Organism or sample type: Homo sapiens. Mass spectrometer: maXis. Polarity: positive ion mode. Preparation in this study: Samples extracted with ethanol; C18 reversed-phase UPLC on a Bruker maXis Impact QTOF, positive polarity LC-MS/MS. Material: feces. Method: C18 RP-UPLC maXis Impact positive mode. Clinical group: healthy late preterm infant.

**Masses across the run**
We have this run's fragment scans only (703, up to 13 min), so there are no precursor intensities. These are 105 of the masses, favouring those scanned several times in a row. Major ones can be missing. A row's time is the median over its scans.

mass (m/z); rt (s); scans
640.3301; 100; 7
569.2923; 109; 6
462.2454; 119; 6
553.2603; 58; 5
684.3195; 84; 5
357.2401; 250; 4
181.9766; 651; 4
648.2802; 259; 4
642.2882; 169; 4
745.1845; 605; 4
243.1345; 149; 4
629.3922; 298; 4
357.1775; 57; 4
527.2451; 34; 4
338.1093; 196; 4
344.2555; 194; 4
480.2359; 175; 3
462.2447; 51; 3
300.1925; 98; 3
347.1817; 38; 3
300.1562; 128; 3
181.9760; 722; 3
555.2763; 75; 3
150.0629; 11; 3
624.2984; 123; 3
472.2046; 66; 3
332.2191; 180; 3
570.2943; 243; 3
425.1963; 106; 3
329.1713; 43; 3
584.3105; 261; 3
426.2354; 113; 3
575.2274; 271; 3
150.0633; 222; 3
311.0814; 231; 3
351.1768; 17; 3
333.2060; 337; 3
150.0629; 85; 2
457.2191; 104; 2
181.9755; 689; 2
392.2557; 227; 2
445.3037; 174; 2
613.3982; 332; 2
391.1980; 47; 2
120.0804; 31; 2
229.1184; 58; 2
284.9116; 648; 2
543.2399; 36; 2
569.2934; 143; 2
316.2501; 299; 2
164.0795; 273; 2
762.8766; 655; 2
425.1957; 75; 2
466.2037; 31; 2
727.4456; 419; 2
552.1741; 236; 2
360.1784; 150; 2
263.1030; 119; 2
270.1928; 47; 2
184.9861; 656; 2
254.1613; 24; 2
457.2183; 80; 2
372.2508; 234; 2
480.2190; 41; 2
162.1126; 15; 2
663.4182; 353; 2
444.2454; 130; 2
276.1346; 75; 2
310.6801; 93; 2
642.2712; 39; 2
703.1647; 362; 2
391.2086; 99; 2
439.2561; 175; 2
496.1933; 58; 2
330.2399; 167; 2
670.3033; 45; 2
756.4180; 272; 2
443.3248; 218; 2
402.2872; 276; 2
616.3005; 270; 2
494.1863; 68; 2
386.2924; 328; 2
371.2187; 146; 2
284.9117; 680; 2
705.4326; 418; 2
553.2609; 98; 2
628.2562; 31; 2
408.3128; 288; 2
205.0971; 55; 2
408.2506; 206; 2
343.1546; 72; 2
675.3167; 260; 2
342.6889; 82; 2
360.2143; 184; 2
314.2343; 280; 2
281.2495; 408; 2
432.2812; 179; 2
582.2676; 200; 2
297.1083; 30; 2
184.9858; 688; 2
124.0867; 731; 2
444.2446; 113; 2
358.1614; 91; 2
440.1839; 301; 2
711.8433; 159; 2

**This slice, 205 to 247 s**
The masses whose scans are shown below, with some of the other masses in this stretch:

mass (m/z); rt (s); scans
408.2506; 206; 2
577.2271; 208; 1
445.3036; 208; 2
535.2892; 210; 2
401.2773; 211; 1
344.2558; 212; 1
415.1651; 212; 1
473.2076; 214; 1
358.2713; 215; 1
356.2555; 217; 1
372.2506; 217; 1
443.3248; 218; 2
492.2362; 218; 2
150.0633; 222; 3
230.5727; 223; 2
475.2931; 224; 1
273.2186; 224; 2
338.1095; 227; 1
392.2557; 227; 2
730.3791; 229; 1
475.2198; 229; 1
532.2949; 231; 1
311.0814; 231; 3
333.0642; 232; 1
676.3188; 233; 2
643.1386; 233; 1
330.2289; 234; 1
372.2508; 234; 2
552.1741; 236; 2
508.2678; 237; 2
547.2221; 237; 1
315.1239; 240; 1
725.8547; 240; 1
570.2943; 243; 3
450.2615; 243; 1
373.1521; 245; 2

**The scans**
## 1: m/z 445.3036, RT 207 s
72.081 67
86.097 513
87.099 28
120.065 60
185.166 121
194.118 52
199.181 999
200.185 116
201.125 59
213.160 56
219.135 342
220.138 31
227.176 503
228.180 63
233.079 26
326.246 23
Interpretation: Assigned product ions: 227.176 C12H23N2O2+, 199.181 C11H23N2O+, 86.097 C5H12N+. C21H41N4O6+; most likely C21H40N4O6 as [M+H]+. No structure assigned. Class: Polypeptides.

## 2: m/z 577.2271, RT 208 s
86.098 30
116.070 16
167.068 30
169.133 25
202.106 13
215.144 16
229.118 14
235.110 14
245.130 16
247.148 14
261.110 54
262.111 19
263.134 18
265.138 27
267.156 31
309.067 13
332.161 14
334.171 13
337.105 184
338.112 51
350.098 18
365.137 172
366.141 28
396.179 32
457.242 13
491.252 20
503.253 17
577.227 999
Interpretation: Small ions: 116.070 C5H10NO2+, 86.098 C5H12N+. Often a marker: 86.098 (leucine or isoleucine immonium); isomers are possible.

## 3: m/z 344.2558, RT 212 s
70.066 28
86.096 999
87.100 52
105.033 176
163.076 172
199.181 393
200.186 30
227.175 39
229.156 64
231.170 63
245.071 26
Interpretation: C17H34N3O4+; most likely C17H33N3O4 as [M+H]+. No structure assigned.
Chance of each structure for C17H33N3O4 [M+H]+: Ile-Ile-Val, CCC(C)C(N)C(=O)NC(C(=O)NC(C(=O)O)C(C)C)C(C)CC 0.18 | Leu-Ile-Val, CCC(C)C(NC(=O)C(N)CC(C)C)C(=O)NC(C(=O)O)C(C)C 0.07 | Ile-Leu-Val, CCC(C)C(N)C(=O)NC(CC(C)C)C(=O)NC(C(=O)O)C(C)C 0.07 | Leu-Leu-Val, CC(C)CC(N)C(=O)NC(CC(C)C)C(=O)NC(C(=O)O)C(C)C 0.05 | something else 0.63

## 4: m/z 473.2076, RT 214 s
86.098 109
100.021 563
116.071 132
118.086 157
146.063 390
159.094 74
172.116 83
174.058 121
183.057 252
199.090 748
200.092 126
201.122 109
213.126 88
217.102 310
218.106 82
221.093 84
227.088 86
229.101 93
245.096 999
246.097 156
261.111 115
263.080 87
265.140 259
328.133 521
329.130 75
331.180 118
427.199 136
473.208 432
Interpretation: Neutral losses: CH2O2 to 427.199. Small ions: 118.086 C5H12NO2+, 116.071 C5H10NO2+, 86.098 C5H12N+.

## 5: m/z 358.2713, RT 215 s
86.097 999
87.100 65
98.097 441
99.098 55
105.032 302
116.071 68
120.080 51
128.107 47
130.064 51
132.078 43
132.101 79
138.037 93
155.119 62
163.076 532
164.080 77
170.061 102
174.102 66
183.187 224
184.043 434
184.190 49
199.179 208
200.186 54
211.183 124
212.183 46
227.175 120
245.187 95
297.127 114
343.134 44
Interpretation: Small ions: 116.071 C5H10NO2+, 98.097 C6H12N+, 86.097 C5H12N+. Often a marker: 86.097 (leucine or isoleucine immonium); isomers are possible. Formula candidates: C18H36N3O4+, score 0.29.

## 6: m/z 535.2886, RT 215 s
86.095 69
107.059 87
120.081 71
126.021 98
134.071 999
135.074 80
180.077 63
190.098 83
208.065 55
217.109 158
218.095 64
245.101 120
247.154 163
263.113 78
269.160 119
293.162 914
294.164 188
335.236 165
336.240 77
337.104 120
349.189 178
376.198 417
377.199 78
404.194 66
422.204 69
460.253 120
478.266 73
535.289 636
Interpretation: Neutral losses: C2H5NO2 to 460.253. Small ions: 86.095 C5H12N+. Formula candidates: C24H43N2O11+, score 0.31.

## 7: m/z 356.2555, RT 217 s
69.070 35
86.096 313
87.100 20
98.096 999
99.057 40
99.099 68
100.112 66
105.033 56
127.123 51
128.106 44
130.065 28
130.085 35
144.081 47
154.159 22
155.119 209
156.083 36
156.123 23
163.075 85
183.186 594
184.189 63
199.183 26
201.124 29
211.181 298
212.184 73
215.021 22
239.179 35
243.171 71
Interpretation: Assigned product ions: 183.186 C11H23N2+, 98.096 C6H12N+. Tentative composition C18H34N3O4+.

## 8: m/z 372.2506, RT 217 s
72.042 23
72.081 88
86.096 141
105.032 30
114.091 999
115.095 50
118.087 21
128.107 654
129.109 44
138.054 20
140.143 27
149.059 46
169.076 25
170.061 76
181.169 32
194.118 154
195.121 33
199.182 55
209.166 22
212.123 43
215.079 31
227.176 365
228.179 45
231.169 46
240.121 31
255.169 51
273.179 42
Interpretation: C18H34N3O5+; most likely C18H33N3O5 as [M+H]+. No structure assigned.

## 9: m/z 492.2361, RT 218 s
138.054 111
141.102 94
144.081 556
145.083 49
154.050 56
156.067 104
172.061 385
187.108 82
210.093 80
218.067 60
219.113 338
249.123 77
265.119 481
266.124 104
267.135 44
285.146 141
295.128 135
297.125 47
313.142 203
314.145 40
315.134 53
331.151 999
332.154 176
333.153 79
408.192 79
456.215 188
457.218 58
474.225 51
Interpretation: Neutral losses: 2 H2O to 456.215. C24H34N3O8+; most likely C24H33N3O8 as [M+H]+. No structure assigned.

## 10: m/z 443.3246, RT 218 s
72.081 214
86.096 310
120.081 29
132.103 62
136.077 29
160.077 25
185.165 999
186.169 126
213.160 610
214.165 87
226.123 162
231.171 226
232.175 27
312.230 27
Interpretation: C22H43N4O5+; most likely C22H42N4O5 as [M+H]+. No structure assigned.

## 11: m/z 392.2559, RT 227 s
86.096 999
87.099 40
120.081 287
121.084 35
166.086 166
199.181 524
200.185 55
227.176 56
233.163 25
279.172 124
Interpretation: C21H34N3O4+; most likely C21H33N3O4 as [M+H]+. No structure assigned. Class: Polypeptides.
Chance of each structure for C21H33N3O4 [M+H]+: Leu-Leu-Phe, CC(C)CC(N)C(=O)NC(CC(C)C)C(=O)NC(Cc1ccccc1)C(=O)O 0.14 | Ile-Leu-Phe, CCC(C)C(N)C(=O)NC(CC(C)C)C(=O)NC(Cc1ccccc1)C(=O)O 0.05 | Ile-Ile-Phe, CCC(C)C(N)C(=O)NC(C(=O)NC(Cc1ccccc1)C(=O)O)C(C)CC 0.04 | Leu-Ile-Phe, CCC(C)C(NC(=O)C(N)CC(C)C)C(=O)NC(Cc1ccccc1)C(=O)O 0.03 | something else 0.74

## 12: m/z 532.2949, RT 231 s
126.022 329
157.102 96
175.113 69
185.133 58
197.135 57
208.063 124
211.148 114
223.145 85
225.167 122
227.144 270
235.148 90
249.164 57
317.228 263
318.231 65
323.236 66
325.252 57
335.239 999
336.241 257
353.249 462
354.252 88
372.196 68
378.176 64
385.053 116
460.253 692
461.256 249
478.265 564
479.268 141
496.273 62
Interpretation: C26H46NO8S+; most likely C26H45NO8S as [M+H]+. No structure assigned.
Chance of each structure for C26H45NO8S [M+H]+: CC(CCC(=O)NCCS(=O)(=O)O)C1CCC2C3C(O)CC4C(O)C(O)CCC4(C)C3CC(O)C12C 0.05 | CC(CCC(=O)NCCS(=O)(=O)O)C1CCC2C3C(O)C(O)C4CC(O)CCC4(C)C3CC(O)C12C (in silico) 0.04 | CC(CCC(=O)NCCS(=O)(=O)O)C1CCC2(O)C3C(O)CC4CC(O)CC(O)C4(C)C3CCC12C 0.04 | something else 0.87

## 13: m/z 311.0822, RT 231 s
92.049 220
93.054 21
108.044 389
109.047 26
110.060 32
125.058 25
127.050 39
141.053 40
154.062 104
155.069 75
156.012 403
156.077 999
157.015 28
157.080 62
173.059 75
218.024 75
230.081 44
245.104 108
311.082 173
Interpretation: Likely Sulfadimethoxine, COc1cc(NS(=O)(=O)c2ccc(N)cc2)nc(OC)n1 (C12H14N4O4S, [M+H]+). Class: Benzene and substituted derivatives.
Chance of each structure for C12H14N4O4S [M+H]+: Sulfadimethoxine, COc1cc(NS(=O)(=O)c2ccc(N)cc2)nc(OC)n1 0.79 | sulphamoprine, COc1cc(OC)nc(NS(=O)(=O)c2ccc(N)cc2)n1 0.09 | Sulfadoxine, COc1ncnc(NS(=O)(=O)c2ccc(N)cc2)c1OC 0.05 | something else 0.07

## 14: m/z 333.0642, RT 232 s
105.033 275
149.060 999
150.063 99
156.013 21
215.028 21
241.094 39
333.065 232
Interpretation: Elutes with scan 13, and together they fit one molecule, C12H14N4O4S, as [M+H]+ there and [M+Na]+ here. Likely Sulfadimethoxine, COc1cc(NS(=O)(=O)c2ccc(N)cc2)nc(OC)n1 (C12H14N4O4S, [M+Na]+). Another ion of the same compound would help confirm this.

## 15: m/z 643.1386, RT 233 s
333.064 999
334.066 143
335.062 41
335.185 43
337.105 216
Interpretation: Appears at about the same time as scan 13, and the two masses fit one molecule, C12H14N4O4S, as [M+H]+ there and [2M+Na]+ here. So this ion is probably C24H28N8NaO8S2+.

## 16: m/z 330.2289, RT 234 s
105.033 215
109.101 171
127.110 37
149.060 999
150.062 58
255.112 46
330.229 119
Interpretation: Tentative composition C17H32NO5+. The call may need more than this one scan.

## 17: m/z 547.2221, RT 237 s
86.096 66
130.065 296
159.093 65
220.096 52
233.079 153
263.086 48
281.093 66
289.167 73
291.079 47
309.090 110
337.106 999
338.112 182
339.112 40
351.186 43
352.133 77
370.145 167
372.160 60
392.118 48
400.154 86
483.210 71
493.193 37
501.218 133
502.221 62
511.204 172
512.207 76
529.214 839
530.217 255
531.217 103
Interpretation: Neutral losses: H2O to 529.214, CH2O2 to 501.218. Small ions: 86.096 C5H12N+. Formula candidates: C34H31N2O5+, score 0.29; C28H36ClN2O7+, score 0.12; C32H32N2NaO5+, score 0.10.

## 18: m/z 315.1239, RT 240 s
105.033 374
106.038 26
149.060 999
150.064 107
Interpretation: [M+H]+ of C18H18O5; probably Diethylene glycol dibenzoate, O=C(OCCOCCOC(=O)c1ccccc1)c1ccccc1 or a near isomer.
Chance of each structure for C18H18O5 [M+H]+: Diethylene glycol dibenzoate, O=C(OCCOCCOC(=O)c1ccccc1)c1ccccc1 0.42 | something else 0.58

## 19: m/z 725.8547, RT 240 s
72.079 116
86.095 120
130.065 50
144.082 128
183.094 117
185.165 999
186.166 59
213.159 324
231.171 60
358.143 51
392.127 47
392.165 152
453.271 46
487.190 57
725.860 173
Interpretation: Small ions: 144.082 C10H10N+, 86.095 C5H12N+, 72.079 C4H10N+.

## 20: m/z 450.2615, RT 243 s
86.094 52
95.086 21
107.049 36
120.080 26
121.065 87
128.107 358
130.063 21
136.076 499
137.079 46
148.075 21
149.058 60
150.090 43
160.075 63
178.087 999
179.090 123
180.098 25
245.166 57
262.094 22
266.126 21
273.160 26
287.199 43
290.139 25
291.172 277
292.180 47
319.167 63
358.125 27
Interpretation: C23H36N3O6+; most likely C23H35N3O6 as [M+H]+. No structure assigned.

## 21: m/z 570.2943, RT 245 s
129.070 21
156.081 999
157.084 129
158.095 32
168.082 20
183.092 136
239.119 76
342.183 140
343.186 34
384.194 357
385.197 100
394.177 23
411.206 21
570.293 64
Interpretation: Not annotated.

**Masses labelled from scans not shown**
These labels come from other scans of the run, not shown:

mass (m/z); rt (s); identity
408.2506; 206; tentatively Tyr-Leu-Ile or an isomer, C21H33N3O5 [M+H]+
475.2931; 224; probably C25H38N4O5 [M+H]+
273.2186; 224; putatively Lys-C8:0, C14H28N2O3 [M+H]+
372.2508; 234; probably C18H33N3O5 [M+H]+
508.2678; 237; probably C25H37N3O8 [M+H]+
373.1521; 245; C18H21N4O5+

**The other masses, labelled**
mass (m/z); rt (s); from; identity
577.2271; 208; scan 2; unlabelled
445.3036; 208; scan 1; probably C21H40N4O6 [M+H]+
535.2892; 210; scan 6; unlabelled
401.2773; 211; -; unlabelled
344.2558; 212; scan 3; probably C17H33N3O4 [M+H]+
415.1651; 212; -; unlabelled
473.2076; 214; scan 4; unlabelled
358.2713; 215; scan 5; unlabelled
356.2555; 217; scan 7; tentatively C18H34N3O4+
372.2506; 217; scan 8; probably C18H33N3O5 [M+H]+
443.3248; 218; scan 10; probably C22H42N4O5 [M+H]+
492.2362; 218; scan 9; probably C24H33N3O8 [M+H]+
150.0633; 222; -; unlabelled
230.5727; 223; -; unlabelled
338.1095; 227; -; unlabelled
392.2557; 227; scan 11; probably C21H33N3O4 [M+H]+
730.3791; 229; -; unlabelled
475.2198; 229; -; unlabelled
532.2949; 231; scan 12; probably C26H45NO8S [M+H]+
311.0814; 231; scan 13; likely Sulfadimethoxine, C12H14N4O4S [M+H]+, often an added standard
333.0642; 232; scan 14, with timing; probably [M+Na]+ of the molecule that gives 311.0814 (likely Sulfadimethoxine), often an added standard
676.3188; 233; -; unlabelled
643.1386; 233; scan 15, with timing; probably [2M+Na]+ of the molecule that gives 311.0814 (likely Sulfadimethoxine), often an added standard
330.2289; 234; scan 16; tentatively C17H32NO5+
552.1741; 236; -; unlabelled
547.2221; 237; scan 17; unlabelled
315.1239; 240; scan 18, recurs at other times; likely Diethylene glycol dibenzoate or an isomer, C18H18O5 [M+H]+, usually a lab contaminant (perhaps background, or a peak's tail)
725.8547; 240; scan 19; unlabelled
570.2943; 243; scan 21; unlabelled
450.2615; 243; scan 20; probably C23H35N3O6 [M+H]+

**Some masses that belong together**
- At 231 s, 3 masses probably come from one molecule, likely Sulfadimethoxine (C12H14N4O4S), often an added standard: 311.0814 [M+H]+, 333.0642 [M+Na]+ and 643.1386 [2M+Na]+.